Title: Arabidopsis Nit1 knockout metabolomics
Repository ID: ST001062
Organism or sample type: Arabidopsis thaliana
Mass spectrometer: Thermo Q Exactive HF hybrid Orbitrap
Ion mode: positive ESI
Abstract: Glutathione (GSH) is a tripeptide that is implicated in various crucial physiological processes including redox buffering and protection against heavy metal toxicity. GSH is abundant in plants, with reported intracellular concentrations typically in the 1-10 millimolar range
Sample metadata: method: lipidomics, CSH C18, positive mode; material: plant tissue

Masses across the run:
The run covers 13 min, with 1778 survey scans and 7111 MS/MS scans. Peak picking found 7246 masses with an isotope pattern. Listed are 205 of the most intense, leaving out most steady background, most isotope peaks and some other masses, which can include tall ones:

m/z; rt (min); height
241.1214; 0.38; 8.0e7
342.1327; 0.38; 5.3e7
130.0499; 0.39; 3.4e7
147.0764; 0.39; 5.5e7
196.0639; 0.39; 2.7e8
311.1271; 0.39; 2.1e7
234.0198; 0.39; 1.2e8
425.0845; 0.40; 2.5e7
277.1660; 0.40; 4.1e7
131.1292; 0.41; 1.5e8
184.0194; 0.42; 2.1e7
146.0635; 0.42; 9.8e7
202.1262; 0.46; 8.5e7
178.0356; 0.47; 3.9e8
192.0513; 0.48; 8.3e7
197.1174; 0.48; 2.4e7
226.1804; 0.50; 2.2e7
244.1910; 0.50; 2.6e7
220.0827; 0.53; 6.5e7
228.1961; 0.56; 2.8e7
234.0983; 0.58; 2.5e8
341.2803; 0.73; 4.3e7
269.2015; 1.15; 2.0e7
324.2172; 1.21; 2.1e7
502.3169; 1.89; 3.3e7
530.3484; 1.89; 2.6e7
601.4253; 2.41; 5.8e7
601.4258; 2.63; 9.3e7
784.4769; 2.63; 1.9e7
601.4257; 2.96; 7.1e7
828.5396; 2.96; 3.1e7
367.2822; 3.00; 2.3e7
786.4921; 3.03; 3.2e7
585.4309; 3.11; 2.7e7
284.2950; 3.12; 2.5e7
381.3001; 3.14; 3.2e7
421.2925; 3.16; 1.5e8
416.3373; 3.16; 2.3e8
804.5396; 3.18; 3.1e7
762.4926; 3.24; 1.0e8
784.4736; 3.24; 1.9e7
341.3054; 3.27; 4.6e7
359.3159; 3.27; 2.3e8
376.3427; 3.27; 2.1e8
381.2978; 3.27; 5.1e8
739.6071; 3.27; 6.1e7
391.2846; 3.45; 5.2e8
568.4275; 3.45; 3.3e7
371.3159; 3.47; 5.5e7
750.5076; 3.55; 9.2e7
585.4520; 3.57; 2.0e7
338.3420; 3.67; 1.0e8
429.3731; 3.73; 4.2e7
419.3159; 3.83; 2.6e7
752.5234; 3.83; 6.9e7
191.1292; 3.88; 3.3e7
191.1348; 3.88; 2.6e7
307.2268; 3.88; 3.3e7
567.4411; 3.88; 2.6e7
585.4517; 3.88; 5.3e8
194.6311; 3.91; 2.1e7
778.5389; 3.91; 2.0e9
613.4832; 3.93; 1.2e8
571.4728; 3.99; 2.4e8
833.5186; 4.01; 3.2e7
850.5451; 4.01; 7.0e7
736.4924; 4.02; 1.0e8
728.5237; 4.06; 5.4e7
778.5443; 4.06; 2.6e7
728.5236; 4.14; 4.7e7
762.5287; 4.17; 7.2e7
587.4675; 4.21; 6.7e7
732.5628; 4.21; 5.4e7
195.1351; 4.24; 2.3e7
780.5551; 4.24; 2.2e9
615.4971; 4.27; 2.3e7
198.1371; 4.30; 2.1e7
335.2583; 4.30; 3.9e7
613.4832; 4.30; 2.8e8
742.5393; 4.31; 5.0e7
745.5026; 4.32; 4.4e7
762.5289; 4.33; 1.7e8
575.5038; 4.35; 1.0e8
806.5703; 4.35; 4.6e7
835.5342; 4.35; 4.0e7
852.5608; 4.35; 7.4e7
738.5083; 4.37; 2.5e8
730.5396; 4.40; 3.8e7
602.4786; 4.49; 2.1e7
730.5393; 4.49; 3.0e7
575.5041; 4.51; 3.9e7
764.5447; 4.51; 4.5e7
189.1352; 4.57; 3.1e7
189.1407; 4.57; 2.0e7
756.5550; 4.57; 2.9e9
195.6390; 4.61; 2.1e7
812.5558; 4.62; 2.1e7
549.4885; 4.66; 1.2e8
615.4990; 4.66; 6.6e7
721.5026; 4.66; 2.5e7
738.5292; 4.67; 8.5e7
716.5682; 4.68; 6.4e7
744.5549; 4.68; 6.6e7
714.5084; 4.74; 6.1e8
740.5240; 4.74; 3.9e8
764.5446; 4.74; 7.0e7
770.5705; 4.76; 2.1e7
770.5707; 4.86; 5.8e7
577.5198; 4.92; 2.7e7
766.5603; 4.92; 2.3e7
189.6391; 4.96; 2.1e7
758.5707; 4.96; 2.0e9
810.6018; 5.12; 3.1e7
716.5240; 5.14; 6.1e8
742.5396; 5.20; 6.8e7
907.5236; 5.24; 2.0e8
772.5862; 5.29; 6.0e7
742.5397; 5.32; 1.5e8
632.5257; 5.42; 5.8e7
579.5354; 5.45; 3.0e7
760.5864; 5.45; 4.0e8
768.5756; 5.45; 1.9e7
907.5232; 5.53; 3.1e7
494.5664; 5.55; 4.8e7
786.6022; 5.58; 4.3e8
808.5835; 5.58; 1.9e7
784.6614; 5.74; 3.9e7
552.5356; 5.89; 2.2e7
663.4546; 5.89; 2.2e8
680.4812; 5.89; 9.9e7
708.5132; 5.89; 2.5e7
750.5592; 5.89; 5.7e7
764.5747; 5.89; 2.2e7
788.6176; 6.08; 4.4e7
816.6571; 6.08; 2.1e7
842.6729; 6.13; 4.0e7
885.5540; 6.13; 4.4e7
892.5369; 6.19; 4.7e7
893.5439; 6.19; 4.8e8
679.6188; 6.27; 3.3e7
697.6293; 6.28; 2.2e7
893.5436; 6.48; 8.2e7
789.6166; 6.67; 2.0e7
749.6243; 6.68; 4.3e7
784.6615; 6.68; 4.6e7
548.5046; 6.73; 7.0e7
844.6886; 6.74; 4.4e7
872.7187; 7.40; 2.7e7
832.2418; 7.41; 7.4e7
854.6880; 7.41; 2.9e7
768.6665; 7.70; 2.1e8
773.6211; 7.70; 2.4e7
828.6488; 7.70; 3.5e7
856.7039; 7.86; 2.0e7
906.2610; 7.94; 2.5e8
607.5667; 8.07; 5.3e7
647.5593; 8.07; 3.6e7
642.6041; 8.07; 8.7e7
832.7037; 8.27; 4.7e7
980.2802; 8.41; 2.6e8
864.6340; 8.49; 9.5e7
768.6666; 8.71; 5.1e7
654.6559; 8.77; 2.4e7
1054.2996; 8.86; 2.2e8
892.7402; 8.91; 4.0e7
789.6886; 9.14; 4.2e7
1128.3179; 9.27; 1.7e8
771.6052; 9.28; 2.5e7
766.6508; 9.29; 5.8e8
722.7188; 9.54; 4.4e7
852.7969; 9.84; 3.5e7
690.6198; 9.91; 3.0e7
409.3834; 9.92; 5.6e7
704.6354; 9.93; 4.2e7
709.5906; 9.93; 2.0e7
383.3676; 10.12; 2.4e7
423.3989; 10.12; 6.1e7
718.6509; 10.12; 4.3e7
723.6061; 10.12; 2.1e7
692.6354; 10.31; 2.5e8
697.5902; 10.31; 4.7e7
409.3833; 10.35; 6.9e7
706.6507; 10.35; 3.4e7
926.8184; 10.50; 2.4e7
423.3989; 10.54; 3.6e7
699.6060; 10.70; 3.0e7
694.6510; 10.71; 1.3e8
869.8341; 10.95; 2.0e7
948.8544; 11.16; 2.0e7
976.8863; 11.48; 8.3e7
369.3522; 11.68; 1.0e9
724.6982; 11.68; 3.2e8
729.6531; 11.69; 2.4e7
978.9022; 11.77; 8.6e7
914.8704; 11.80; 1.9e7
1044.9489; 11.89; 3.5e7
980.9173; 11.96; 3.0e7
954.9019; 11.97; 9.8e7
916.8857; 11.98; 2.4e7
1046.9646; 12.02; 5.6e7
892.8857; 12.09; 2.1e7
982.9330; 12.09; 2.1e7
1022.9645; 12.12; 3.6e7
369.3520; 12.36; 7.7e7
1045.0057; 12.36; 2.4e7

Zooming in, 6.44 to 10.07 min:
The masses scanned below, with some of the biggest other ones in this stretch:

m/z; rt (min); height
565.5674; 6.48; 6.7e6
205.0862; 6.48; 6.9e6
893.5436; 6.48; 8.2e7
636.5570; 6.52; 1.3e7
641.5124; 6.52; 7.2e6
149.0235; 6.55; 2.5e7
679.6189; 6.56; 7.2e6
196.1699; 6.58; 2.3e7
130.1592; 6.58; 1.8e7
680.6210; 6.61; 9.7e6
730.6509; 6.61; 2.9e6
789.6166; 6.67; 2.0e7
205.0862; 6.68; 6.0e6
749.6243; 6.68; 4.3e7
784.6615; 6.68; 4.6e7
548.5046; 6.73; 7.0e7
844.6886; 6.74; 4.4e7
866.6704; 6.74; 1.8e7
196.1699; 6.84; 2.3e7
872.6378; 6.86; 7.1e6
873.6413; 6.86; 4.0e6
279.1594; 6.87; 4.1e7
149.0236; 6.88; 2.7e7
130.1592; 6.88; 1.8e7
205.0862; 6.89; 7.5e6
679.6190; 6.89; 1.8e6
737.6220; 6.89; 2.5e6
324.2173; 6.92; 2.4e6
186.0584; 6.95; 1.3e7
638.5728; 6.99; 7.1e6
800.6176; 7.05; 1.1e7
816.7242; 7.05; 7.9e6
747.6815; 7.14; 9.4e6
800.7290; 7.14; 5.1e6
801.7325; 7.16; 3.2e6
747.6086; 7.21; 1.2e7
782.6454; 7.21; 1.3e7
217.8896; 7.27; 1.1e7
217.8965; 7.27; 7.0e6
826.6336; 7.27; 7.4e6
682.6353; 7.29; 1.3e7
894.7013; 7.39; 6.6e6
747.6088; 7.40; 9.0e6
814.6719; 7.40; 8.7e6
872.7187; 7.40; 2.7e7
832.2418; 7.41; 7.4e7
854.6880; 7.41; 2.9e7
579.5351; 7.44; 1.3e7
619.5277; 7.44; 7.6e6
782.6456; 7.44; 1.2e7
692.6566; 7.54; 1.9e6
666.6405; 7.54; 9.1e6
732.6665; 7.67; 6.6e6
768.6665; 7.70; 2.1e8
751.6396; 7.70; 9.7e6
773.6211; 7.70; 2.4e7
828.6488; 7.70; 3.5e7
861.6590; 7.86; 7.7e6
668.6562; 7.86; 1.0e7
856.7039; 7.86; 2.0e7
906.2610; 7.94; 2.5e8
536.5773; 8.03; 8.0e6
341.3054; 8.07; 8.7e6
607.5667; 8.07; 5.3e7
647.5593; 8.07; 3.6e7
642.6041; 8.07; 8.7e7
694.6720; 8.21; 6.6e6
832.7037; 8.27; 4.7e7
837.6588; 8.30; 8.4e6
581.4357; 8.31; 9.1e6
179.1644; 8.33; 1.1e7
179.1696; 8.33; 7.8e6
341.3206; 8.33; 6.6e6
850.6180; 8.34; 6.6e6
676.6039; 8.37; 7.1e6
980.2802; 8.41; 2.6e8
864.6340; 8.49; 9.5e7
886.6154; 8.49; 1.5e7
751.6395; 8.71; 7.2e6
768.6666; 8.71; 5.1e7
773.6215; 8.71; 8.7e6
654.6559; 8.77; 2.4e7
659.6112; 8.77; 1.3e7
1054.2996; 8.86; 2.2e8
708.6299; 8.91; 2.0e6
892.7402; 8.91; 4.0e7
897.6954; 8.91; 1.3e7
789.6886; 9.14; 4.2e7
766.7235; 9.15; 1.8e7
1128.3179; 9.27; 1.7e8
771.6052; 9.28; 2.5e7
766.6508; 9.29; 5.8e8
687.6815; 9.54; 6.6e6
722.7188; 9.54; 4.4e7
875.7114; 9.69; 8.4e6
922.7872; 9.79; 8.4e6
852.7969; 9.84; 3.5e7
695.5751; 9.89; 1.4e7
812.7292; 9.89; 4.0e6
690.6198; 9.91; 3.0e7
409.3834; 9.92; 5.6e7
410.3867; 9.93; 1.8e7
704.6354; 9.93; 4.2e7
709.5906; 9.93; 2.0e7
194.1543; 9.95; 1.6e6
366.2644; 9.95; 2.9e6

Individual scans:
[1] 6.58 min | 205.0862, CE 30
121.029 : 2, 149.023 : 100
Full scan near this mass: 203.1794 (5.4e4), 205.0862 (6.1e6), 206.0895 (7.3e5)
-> Composition C12H13O3+; not identified further. Possibly formed in the source.
Peak formulas, by exact mass:
  149.023 C8H5O3+ (C4H8 lost)

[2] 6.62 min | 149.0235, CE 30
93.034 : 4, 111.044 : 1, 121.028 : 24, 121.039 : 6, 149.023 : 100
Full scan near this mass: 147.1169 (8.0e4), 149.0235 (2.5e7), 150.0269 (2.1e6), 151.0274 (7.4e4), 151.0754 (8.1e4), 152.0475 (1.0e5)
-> Composition C8H5O3+; not identified further.
Peak formulas, by exact mass:
  93.034 C6H5O+ (C2O2 lost)
  121.028 C7H5O2+ (CO lost)
  149.023 precursor

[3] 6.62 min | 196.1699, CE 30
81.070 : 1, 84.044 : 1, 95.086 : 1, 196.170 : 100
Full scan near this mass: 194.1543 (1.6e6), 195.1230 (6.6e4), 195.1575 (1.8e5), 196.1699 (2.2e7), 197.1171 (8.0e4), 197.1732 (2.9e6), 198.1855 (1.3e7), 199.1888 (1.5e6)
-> Composition C12H22NO+; not identified further.
Peak formulas, by exact mass:
  81.070 C6H9+
  84.044 C4H6NO+
  95.086 C7H11+
  196.170 precursor

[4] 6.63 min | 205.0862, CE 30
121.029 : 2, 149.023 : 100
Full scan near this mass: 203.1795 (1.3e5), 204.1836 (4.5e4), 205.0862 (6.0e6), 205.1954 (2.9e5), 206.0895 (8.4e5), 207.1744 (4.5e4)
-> Composition C12H13O3+; not identified further. Possibly formed in the source.
Peak formulas, by exact mass:
  149.023 C8H5O3+ (C4H8 lost)

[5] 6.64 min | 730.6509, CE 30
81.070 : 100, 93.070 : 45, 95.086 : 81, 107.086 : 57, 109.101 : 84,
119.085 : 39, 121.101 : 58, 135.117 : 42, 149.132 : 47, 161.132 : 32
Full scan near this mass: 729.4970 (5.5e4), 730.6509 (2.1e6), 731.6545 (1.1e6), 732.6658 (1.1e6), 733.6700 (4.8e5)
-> Ion C50H84NO2+, likely [M+NH4]+ of C50H80O2; structure open.
Peak formulas, by exact mass:
  81.070 C6H9+
  93.070 C7H9+
  95.086 C7H11+
  107.086 C8H11+
  109.101 C8H13+
  119.085 C9H11+
  135.117 C10H15+
  149.132 C11H17+
  161.132 C12H17+

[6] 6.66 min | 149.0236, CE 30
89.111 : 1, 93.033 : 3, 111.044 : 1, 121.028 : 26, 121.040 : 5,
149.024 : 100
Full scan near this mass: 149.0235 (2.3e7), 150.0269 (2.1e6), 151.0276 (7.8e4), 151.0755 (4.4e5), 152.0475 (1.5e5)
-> Composition C8H5O3+; not identified further.
Peak formulas, by exact mass:
  93.033 C6H5O+ (C2O2 lost)
  121.028 C7H5O2+ (CO lost)
  149.024 precursor

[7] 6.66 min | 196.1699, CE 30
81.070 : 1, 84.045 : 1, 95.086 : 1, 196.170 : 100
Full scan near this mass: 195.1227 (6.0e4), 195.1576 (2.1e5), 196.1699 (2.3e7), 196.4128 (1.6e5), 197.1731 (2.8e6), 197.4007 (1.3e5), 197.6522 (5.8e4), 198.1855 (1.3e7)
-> Composition C12H22NO+; not identified further.
Peak formulas, by exact mass:
  81.070 C6H9+
  84.045 C4H6NO+
  95.086 C7H11+
  196.170 precursor

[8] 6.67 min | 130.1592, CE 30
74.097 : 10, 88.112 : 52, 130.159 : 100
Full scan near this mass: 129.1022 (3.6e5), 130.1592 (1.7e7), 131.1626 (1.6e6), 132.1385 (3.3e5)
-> Composition C8H20N+; not identified further.
Peak formulas, by exact mass:
  74.097 C4H12N+ (C4H8 lost)
  88.112 C5H14N+ (C3H6 lost)
  130.159 precursor

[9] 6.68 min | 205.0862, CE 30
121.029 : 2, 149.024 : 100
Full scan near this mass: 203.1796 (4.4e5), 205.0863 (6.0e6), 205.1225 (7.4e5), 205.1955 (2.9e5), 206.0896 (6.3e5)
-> Composition C12H13O3+; not identified further. Possibly formed in the source.
Peak formulas, by exact mass:
  149.024 C8H5O3+ (C4H8 lost)

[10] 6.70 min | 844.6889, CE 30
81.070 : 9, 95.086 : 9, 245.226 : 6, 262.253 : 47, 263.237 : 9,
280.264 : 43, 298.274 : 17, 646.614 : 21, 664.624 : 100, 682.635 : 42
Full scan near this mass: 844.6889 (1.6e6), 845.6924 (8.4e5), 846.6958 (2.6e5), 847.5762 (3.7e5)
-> Ion C48H94NO10+, likely [M+H]+ of C48H93NO10; structure open. Likely class: Sphingolipids.
Peak formulas, by exact mass:
  81.070 C6H9+
  95.086 C7H11+
  245.226 C18H29+
  262.253 C18H32N+
  263.237 C18H31O+
  280.264 C18H34NO+
  298.274 C18H36NO2+
  646.614 C42H80NO3+
  664.624 C42H82NO4+
  682.635 C42H84NO5+

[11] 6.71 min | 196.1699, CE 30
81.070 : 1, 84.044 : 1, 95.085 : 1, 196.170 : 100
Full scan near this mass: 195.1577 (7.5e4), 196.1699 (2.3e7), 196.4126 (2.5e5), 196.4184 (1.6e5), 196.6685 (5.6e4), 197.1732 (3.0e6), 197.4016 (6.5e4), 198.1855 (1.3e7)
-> Composition C12H22NO+; not identified further.
Peak formulas, by exact mass:
  81.070 C6H9+
  84.044 C4H6NO+
  95.085 C7H11+
  196.170 precursor

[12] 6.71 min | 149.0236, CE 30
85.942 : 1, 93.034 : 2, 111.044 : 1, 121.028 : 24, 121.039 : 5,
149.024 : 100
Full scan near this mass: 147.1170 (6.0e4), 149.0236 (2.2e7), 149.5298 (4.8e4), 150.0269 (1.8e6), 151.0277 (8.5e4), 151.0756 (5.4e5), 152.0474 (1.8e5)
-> Composition C8H5O3+; not identified further.
Peak formulas, by exact mass:
  93.034 C6H5O+ (C2O2 lost)
  121.028 C7H5O2+ (CO lost)
  149.024 precursor

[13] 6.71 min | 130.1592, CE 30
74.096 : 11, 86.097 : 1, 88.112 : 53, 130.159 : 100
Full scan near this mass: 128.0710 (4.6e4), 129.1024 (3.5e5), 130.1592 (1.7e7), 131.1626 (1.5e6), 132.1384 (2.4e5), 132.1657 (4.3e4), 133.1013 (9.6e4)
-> Composition C8H20N+; not identified further. Likely class: Organonitrogen compounds.
Peak formulas, by exact mass:
  74.096 C4H12N+ (C4H8 lost)
  88.112 C5H14N+ (C3H6 lost)
  130.159 precursor

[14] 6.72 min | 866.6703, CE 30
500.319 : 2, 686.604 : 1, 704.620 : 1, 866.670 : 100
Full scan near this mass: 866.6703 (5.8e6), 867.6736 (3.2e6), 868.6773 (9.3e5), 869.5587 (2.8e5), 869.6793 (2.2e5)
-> Comes out with scan 10, and the two masses fit one molecule, C48H93NO10, as [M+H]+ there and [M+Na]+ here. That would make the ion C48H93NNaO10+.
Peak formulas, by exact mass:
  500.319 C24H47NNaO8+
  704.620 C44H82NO5+
  866.670 precursor

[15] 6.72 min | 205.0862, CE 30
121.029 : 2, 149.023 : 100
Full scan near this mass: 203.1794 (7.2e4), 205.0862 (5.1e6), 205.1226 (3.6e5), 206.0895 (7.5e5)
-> Composition C12H13O3+; not identified further. Possibly formed in the source.
Peak formulas, by exact mass:
  149.023 C8H5O3+ (C4H8 lost)

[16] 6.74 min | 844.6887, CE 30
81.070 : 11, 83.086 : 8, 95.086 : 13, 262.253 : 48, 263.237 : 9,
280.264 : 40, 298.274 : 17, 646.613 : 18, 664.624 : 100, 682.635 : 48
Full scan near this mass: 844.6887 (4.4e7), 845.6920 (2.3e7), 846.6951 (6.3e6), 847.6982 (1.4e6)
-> A weak lead: HexCer 42:1;O4, C48H93NO10, [M+H]+.
Peak formulas, by exact mass:
  81.070 C6H9+
  83.086 C6H11+
  95.086 C7H11+
  262.253 C18H32N+
  263.237 C18H31O+
  280.264 C18H34NO+
  298.274 C18H36NO2+
  646.613 C42H80NO3+
  664.624 C42H82NO4+
  682.635 C42H84NO5+

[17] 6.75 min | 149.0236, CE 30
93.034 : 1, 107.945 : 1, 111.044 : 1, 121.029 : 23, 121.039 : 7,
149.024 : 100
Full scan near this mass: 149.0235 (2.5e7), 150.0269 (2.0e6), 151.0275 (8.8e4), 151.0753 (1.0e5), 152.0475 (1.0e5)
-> Composition C8H5O3+; not identified further.
Peak formulas, by exact mass:
  93.034 C6H5O+ (C2O2 lost)
  121.029 C7H5O2+ (CO lost)
  149.024 precursor

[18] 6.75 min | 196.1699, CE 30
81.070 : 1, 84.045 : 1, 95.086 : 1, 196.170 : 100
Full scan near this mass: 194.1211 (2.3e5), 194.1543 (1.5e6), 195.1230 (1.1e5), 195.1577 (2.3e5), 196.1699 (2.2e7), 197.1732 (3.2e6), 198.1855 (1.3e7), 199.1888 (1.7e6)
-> Composition C12H22NO+; not identified further.
Peak formulas, by exact mass:
  81.070 C6H9+
  84.045 C4H6NO+
  95.086 C7H11+
  196.170 precursor

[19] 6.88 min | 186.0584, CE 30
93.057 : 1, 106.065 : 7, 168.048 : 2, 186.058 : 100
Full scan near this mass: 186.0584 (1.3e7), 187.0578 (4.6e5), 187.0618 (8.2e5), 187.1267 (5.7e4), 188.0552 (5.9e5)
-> Ion formula probably C8H12NO2S+. This spectrum alone may not be enough to confirm it.
Peak formulas, by exact mass:
  93.057 C6H7N+•
  106.065 C7H8N+ (CH4O2S lost)
  168.048 C8H10NOS+ (H2O lost)
  186.058 precursor

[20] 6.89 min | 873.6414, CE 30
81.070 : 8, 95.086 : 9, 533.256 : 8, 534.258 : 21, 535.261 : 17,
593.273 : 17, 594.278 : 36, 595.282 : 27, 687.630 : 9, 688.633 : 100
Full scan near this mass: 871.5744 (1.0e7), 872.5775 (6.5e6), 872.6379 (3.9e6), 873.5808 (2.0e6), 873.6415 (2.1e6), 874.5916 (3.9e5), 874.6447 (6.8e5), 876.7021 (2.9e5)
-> Ion formula probably C48H91NO10P+. The selected precursor is its M+1 isotope peak.

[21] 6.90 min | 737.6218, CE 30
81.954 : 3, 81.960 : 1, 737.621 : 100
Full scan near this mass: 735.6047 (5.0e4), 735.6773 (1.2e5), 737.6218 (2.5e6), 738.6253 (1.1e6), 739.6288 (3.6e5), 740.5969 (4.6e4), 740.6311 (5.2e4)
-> Ion formula probably C50H82NaO2+. This ion alone may not settle the call.

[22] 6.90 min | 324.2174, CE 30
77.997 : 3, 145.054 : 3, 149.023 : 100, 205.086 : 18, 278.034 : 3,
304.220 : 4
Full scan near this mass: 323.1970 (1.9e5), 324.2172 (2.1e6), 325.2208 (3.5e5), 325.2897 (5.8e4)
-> Ion C18H30NO4+, likely [M+NH4]+ of C18H26O4; structure open. Likely class: Benzene and substituted derivatives.
Chance of each structure for C18H26O4 [M+NH4]+:
  1-O-butyl 2-O-hexyl benzene-1,2-dicarboxylate, CCCCCCOC(=O)c1ccccc1C(=O)OCCCC (0.13)
  none of these (0.87)
Peak formulas, by exact mass:
  149.023 C8H5O3+

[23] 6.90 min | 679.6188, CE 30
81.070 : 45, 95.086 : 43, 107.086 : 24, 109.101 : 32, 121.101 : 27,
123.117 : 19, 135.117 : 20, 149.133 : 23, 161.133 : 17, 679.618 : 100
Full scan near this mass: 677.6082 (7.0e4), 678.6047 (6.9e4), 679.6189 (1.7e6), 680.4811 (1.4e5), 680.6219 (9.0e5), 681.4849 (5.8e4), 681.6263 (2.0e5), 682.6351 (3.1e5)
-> Formula candidates: C50H79+, score 0.83. Top candidate: [M+H]+ of C50H78. Under C50H79+: peaks explained: 161.133 C12H17+, 149.133 C11H17+, 135.117 C10H15+, 123.117 C9H15+, 109.101 C8H13+, 107.086 C8H11+, 95.086 C7H11+, 81.070 C6H9+. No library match.

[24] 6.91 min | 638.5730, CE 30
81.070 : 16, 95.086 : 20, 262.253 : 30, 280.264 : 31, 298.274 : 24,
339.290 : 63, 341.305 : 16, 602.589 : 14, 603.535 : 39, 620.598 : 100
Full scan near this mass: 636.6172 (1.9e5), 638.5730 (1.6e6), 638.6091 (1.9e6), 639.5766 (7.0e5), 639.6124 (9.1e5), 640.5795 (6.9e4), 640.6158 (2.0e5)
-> Composition C39H76NO5+; not identified further. Likely class: Glycerolipids. The spectrum may be mixed.
Peak formulas, by exact mass:
  81.070 C6H9+
  95.086 C7H11+
  262.253 C18H32N+
  280.264 C18H34NO+
  298.274 C18H36NO2+
  339.290 C21H39O3+
  341.305 C21H41O3+
  603.535 C39H71O4+ (H2O + NH3 lost)

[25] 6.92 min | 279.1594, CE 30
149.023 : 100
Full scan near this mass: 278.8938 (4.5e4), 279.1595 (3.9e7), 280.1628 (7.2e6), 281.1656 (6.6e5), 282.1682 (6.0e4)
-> Tentatively Dibutyl phthalate, CCCCOC(=O)c1ccccc1C(=O)OCCCC or a related isomer (C16H22O4, [M+H]+).
Chance of each structure for C16H22O4 [M+H]+:
  Dibutyl phthalate, CCCCOC(=O)c1ccccc1C(=O)OCCCC (0.47)
  Diisobutyl phthalate, CC(C)COC(=O)c1ccccc1C(=O)OCC(C)C (0.06)
  Octyl hydrogen phthalate, CCCCCCCCOC(=O)c1ccccc1C(=O)O (0.05)
  none of these (0.42)
Peak formulas, by exact mass:
  149.023 C8H5O3+

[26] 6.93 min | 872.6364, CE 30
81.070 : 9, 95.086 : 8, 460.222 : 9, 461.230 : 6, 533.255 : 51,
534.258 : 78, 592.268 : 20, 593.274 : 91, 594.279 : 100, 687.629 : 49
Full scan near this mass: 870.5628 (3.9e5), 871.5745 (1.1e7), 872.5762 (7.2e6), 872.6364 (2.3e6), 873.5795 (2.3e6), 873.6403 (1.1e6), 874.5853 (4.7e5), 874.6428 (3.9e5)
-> Ion formula probably C48H91NO10P+. The spectrum may be mixed.

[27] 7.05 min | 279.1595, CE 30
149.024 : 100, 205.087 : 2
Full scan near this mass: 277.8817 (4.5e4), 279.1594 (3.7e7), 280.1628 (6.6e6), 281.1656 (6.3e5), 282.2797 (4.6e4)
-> Tentatively Dibutyl phthalate, CCCCOC(=O)c1ccccc1C(=O)OCCCC or a related isomer (C16H22O4, [M+H]+).
Chance of each structure for C16H22O4 [M+H]+:
  Dibutyl phthalate, CCCCOC(=O)c1ccccc1C(=O)OCCCC (0.48)
  Diisobutyl phthalate, CC(C)COC(=O)c1ccccc1C(=O)OCC(C)C (0.07)
  Octyl hydrogen phthalate, CCCCCCCCOC(=O)c1ccccc1C(=O)O (0.05)
  none of these (0.40)
Peak formulas, by exact mass:
  149.024 C8H5O3+

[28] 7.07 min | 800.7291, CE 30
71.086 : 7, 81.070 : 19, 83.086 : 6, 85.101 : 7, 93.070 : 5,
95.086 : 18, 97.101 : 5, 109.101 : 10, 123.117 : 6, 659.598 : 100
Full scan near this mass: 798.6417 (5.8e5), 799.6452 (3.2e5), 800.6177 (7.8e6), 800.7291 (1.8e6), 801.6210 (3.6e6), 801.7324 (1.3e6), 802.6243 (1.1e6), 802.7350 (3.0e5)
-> Small ions: 123.117 C9H15+, 109.101 C8H13+, 97.101 C7H13+, 95.086 C7H11+, 93.070 C7H9+, 85.101 C6H13+, 83.086 C6H11+, 81.070 C6H9+, 71.086 C5H11+. No confident formula. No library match. The spectrum may be mixed.

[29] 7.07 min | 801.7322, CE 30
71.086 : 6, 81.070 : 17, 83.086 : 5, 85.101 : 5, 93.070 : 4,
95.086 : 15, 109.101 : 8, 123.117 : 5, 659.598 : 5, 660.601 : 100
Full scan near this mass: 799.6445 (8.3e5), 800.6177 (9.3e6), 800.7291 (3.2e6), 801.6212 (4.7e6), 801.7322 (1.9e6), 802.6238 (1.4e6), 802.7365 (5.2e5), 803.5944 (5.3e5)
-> Small ions: 109.101 C8H13+, 95.086 C7H11+, 81.070 C6H9+, 71.086 C5H11+. No confident formula. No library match. The spectrum may be mixed.

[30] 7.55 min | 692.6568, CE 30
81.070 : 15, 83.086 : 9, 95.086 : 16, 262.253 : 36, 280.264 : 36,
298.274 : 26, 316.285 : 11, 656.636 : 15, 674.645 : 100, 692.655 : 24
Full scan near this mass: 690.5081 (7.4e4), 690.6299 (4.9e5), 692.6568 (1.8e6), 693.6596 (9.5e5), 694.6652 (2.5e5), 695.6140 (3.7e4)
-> Ion C44H86NO4+, likely [M+H]+ of C44H85NO4; structure open.
Peak formulas, by exact mass:
  81.070 C6H9+
  83.086 C6H11+
  95.086 C7H11+
  262.253 C18H32N+
  280.264 C18H34NO+
  298.274 C18H36NO2+
  316.285 C18H38NO3+
  656.636 C44H82NO2+ (2 H2O lost)
  674.645 C44H84NO3+ (H2O lost)
  692.655 precursor

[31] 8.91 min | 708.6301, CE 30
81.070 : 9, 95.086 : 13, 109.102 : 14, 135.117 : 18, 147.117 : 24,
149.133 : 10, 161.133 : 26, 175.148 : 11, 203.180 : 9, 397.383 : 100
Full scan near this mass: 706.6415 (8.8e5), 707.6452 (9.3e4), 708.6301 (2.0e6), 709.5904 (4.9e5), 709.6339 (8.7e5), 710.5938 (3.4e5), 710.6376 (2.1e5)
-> Ion C47H82NO3+, likely [M+NH4]+ of C47H78O3; structure open.
Chance of each structure for C47H78O3 [M+NH4]+:
  CCC=CCC(O)C=CC=CCCCCCCCC(=O)OC1CCC2(C)C(=CCC3C2CCC2(C)C(C(C)CCC(CC)C(C)C)CCC32)C1 (in silico) (0.08)
  CCC=CCC=CC=CC(O)CCCCCCCC(=O)OC1CCC2(C)C(=CCC3C2CCC2(C)C(C(C)CCC(CC)C(C)C)CCC32)C1 (in silico) (0.05)
  none of these (0.87)
Peak formulas, by exact mass:
  81.070 C6H9+
  95.086 C7H11+
  109.102 C8H13+
  135.117 C10H15+
  147.117 C11H15+
  149.133 C11H17+
  161.133 C12H17+
  175.148 C13H19+
  203.180 C15H23+
  397.383 C29H49+

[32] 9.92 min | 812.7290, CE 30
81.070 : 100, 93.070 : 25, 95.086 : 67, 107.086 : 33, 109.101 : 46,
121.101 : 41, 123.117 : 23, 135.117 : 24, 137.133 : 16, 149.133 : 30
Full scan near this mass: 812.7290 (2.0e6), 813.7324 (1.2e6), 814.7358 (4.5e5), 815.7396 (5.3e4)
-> Ion formula probably C56H94NO2+.
Peak formulas, by exact mass:
  81.070 C6H9+
  93.070 C7H9+
  95.086 C7H11+
  107.086 C8H11+
  109.101 C8H13+
  123.117 C9H15+
  135.117 C10H15+
  137.133 C10H17+
  149.133 C11H17+

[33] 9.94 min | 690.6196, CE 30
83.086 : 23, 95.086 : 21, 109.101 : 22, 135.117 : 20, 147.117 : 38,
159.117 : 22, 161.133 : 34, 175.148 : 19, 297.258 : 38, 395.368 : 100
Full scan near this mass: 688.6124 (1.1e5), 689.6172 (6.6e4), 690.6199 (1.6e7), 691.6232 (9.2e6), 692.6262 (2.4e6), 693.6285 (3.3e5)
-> Ion C47H80NO2+, likely [M+NH4]+ of C47H76O2; structure open. Likely class: Steroids and steroid derivatives.
Chance of each structure for C47H76O2 [M+NH4]+:
  CCCCCC=CCC=CCC=CCCCCC(=O)OC1CCC2(C)C(=CCC3C2CCC2(C)C(C(C)C=CC(CC)C(C)C)CCC32)C1 (0.16)
  none of these (0.84)
Peak formulas, by exact mass:
  83.086 C6H11+
  95.086 C7H11+
  109.101 C8H13+
  135.117 C10H15+
  147.117 C11H15+
  159.117 C12H15+
  161.133 C12H17+
  175.148 C13H19+
  297.258 C22H33+
  395.368 C29H47+

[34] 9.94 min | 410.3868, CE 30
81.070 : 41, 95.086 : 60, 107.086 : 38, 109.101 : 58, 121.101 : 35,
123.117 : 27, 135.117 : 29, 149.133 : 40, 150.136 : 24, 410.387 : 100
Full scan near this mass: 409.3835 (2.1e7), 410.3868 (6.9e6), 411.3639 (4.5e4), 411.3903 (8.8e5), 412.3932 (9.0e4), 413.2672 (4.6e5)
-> Ion C30H49+, likely [M+H-H2O]+ of C30H50O; structure open. The selected precursor is its M+1 isotope peak.

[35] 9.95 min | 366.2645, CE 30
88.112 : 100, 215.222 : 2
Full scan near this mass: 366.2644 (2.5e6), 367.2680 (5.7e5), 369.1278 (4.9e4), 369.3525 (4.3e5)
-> Ion formula probably C21H36NO4+.
Peak formulas, by exact mass:
  88.112 C5H14N+

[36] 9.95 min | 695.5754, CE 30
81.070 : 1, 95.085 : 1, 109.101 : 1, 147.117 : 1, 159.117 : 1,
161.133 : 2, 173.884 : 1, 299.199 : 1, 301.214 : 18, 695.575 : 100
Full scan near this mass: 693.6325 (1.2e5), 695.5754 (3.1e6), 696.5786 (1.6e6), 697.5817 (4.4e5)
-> [M+Na]+ of C47H76O2; probably SE 29:2/18:3, CCC=CCC=CCC=CCCCCCCCC(=O)OC1CCC2(C)C(=CCC3C2CCC2(C)C(C(C)C=CC(CC)C(C)C)CCC32)C1 or a near isomer.
Chance of each structure for C47H76O2 [M+Na]+:
  SE 29:2/18:3, CCC=CCC=CCC=CCCCCCCCC(=O)OC1CCC2(C)C(=CCC3C2CCC2(C)C(C(C)C=CC(CC)C(C)C)CCC32)C1 (0.37)
  none of these (0.63)
Peak formulas, by exact mass:
  81.070 C6H9+
  95.085 C7H11+
  109.101 C8H13+
  147.117 C11H15+
  159.117 C12H15+
  161.133 C12H17+
  299.199 C18H28NaO2+
  301.214 C18H30NaO2+
  695.575 precursor

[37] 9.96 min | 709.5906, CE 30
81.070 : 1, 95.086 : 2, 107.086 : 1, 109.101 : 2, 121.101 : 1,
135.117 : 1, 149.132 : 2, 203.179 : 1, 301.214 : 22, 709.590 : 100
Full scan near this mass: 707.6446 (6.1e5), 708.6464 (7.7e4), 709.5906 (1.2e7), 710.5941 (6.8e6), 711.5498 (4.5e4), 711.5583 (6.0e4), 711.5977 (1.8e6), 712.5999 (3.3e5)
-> Ion C48H78NaO2+, likely [M+Na]+ of C48H78O2; structure open. This ion alone may not settle the call.
Peak formulas, by exact mass:
  81.070 C6H9+
  95.086 C7H11+
  107.086 C8H11+
  109.101 C8H13+
  135.117 C10H15+
  149.132 C11H17+
  203.179 C15H23+
  301.214 C18H30NaO2+
  709.590 precursor

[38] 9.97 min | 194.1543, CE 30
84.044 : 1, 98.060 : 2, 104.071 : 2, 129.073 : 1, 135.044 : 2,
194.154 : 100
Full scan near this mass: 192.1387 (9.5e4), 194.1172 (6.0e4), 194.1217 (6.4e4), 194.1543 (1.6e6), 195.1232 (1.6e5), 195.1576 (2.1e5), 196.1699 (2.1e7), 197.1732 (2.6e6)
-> Ion formula probably C12H20NO+. This spectrum alone may not be enough to confirm it.

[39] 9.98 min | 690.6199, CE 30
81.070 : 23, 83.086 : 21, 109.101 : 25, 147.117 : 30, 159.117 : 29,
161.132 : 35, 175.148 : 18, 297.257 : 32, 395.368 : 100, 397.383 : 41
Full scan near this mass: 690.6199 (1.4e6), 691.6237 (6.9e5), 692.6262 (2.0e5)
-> Ion C47H80NO2+, likely [M+NH4]+ of C47H76O2; structure open. Likely class: Steroids and steroid derivatives.
Chance of each structure for C47H76O2 [M+NH4]+:
  CCCCCC=CCC=CCC=CCCCCC(=O)OC1CCC2(C)C(=CCC3C2CCC2(C)C(C(C)C=CC(CC)C(C)C)CCC32)C1 (0.16)
  none of these (0.84)
Peak formulas, by exact mass:
  81.070 C6H9+
  83.086 C6H11+
  109.101 C8H13+
  147.117 C11H15+
  159.117 C12H15+
  161.132 C12H17+
  175.148 C13H19+
  297.257 C22H33+
  395.368 C29H47+
  397.383 C29H49+

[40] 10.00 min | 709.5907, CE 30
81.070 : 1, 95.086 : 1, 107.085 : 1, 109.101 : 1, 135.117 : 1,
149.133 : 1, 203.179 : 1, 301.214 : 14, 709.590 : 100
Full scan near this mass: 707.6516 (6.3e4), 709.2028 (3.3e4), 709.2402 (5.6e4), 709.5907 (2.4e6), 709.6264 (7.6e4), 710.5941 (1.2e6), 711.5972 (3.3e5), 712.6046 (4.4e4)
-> Ion C48H78NaO2+, likely [M+Na]+ of C48H78O2; structure open. This ion alone may not settle the call.
Peak formulas, by exact mass:
  95.086 C7H11+
  107.085 C8H11+
  109.101 C8H13+
  149.133 C11H17+
  203.179 C15H23+
  301.214 C18H30NaO2+
  709.590 precursor

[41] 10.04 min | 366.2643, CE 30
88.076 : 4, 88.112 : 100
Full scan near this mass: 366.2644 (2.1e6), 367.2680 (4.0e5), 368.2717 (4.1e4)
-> Ion formula probably C21H36NO4+.
Peak formulas, by exact mass:
  88.076 C4H10NO+
  88.112 C5H14N+

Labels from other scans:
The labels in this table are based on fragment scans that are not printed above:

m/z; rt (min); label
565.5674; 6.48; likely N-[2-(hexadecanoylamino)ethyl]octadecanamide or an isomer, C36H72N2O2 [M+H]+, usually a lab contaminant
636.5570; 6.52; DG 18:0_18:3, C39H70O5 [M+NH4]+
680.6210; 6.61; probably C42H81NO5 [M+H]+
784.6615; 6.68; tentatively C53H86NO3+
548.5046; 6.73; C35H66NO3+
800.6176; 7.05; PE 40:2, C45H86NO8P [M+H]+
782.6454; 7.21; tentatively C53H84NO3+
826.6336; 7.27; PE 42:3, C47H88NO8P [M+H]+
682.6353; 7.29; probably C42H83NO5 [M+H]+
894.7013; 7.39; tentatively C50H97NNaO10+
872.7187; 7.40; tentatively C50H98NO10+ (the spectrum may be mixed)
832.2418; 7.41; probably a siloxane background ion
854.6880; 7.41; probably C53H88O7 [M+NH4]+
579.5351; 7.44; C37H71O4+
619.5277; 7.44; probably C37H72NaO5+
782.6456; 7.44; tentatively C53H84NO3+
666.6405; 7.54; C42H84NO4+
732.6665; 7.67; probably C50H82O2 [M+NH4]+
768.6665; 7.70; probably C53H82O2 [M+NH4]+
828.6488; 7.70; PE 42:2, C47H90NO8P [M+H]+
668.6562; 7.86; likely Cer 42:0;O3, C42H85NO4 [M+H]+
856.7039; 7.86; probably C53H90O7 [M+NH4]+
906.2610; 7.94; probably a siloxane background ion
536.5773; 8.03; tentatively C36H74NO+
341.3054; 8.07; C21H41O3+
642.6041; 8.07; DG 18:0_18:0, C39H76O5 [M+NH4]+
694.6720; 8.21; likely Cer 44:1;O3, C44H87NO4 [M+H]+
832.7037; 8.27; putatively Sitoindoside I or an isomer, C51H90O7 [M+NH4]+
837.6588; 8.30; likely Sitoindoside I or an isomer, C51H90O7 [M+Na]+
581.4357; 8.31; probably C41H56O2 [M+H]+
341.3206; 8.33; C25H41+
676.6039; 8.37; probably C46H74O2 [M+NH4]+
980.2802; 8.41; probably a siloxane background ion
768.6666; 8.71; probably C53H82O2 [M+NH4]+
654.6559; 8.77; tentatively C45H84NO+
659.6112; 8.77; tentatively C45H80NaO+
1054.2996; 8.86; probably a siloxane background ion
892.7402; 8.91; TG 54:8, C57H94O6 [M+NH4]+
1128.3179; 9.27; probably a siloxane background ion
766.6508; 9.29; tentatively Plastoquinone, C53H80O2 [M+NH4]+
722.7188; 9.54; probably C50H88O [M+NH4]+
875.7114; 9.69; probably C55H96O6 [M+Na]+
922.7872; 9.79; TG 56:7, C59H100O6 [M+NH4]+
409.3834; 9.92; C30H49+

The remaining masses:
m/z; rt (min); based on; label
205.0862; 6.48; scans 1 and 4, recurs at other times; C12H13O3+ (perhaps background, or a peak's tail)
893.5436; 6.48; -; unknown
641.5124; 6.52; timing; probably [M+Na]+ of the molecule that gives 636.5570 (DG 18:0_18:3)
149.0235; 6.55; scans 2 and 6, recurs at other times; C8H5O3+ (perhaps background, or a peak's tail)
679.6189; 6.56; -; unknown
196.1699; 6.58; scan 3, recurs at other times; C12H22NO+ (perhaps background, or a peak's tail)
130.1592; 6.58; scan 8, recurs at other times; C8H20N+ (perhaps background, or a peak's tail)
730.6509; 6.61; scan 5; probably C50H80O2 [M+NH4]+
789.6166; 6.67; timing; probably [M+Na]+ of the molecule that gives 784.6615 (tentatively C53H82O3)
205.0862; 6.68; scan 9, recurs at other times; C12H13O3+ (perhaps background, or a peak's tail)
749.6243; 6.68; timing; probably [M+H-H2O]+ of the molecule that gives 784.6615 (tentatively C53H82O3)
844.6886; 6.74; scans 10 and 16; tentatively HexCer 42:1;O4, C48H93NO10 [M+H]+
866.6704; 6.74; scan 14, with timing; probably [M+Na]+ of the molecule that gives 844.6886 (tentatively HexCer 42:1;O4)
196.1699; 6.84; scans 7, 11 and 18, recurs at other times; C12H22NO+ (perhaps background, or a peak's tail)
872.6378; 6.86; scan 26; tentatively C48H91NO10P+ (the spectrum may be mixed)
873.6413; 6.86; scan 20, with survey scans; probably an isotope peak of 872.6378
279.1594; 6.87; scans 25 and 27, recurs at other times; tentatively Dibutyl phthalate or an isomer, C16H22O4 [M+H]+, usually a lab contaminant (perhaps background, or a peak's tail)
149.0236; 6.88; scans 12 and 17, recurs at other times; C8H5O3+ (perhaps background, or a peak's tail)
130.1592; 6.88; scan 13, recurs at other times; C8H20N+ (perhaps background, or a peak's tail)
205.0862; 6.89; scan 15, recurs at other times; C12H13O3+ (perhaps background, or a peak's tail)
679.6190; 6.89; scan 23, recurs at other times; unknown (perhaps background, or a peak's tail)
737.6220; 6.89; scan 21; tentatively C50H82NaO2+
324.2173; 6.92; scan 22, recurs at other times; probably C18H26O4 [M+NH4]+ (perhaps background, or a peak's tail)
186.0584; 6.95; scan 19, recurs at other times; tentatively C8H12NO2S+ (perhaps background, or a peak's tail)
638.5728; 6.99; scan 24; C39H76NO5+ (the spectrum may be mixed)
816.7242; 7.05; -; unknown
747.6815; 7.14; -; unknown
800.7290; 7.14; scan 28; unknown
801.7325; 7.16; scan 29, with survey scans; probably an isotope peak of 800.7290
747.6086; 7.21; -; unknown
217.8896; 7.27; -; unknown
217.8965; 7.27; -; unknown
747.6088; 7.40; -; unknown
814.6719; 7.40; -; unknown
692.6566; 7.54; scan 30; probably C44H85NO4 [M+H]+
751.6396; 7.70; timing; probably [M+H]+ of the molecule that gives 768.6665 (C53H82O2)
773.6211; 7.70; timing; probably [M+Na]+ of the molecule that gives 768.6665 (C53H82O2)
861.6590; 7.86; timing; probably [M+Na]+ of the molecule that gives 856.7039 (C53H90O7)
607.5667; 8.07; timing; probably [M+H-H2O]+ of the molecule that gives 642.6041 (DG 18:0_18:0)
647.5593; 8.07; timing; probably [M+Na]+ of the molecule that gives 642.6041 (DG 18:0_18:0)
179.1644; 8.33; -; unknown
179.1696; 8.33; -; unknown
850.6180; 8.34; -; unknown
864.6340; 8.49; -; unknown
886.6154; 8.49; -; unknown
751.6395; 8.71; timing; probably [M+H]+ of the molecule that gives 768.6666 (C53H82O2)
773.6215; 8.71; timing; probably [M+Na]+ of the molecule that gives 768.6666 (C53H82O2)
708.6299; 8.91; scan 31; probably C47H78O3 [M+NH4]+
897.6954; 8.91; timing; probably [M+Na]+ of the molecule that gives 892.7402 (TG 54:8)
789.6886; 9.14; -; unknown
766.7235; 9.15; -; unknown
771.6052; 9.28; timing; probably [M+Na]+ of the molecule that gives 766.6508 (tentatively Plastoquinone)
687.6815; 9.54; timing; probably [M+H-H2O]+ of the molecule that gives 722.7188 (C50H88O)
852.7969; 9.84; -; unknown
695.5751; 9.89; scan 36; likely SE 29:2/18:3 or an isomer, C47H76O2 [M+Na]+
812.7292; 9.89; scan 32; tentatively C56H94NO2+
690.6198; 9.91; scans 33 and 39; probably C47H76O2 [M+NH4]+
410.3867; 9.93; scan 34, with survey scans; probably an isotope peak of 409.3834
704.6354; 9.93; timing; probably [M+NH4]+ of the molecule that gives 709.5906 (C48H78O2)
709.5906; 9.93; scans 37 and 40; probably C48H78O2 [M+Na]+
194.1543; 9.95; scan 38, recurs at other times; tentatively C12H20NO+ (perhaps background, or a peak's tail)
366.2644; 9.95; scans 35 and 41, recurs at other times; tentatively C21H36NO4+ (perhaps background, or a peak's tail)

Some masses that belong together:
- At 6.52 min, 2 masses probably come from one molecule, DG 18:0_18:3 (C39H70O5): 636.5570 [M+NH4]+ and 641.5124 [M+Na]+.
- At 6.68 min, 3 masses probably come from one molecule, C53H82O3: 784.6615 [M+NH4]+, 789.6166 [M+Na]+ and 749.6243 [M+H-H2O]+.
- At 6.74 min, 2 masses probably come from one molecule, tentatively HexCer 42:1;O4 (C48H93NO10): 844.6886 [M+H]+ and 866.6704 [M+Na]+.
- At 7.70 min, 3 masses probably come from one molecule, C53H82O2: 768.6665 [M+NH4]+, 751.6396 [M+H]+ and 773.6211 [M+Na]+.
- At 7.86 min, 2 masses probably come from one molecule, C53H90O7: 856.7039 [M+NH4]+ and 861.6590 [M+Na]+.
- At 8.07 min, 3 masses probably come from one molecule, DG 18:0_18:0 (C39H76O5): 642.6041 [M+NH4]+, 647.5593 [M+Na]+ and 607.5667 [M+H-H2O]+.
- At 8.71 min, 3 masses probably come from one molecule, C53H82O2: 768.6666 [M+NH4]+, 751.6395 [M+H]+ and 773.6215 [M+Na]+.
- At 8.91 min, 2 masses probably come from one molecule, TG 54:8 (C57H94O6): 892.7402 [M+NH4]+ and 897.6954 [M+Na]+.
- At 9.29 min, 2 masses probably come from one molecule, tentatively Plastoquinone (C53H80O2): 766.6508 [M+NH4]+ and 771.6052 [M+Na]+.
- At 9.54 min, 2 masses probably come from one molecule, C50H88O: 722.7188 [M+NH4]+ and 687.6815 [M+H-H2O]+.
- At 9.93 min, 2 masses probably come from one molecule, C48H78O2: 709.5906 [M+Na]+ and 704.6354 [M+NH4]+.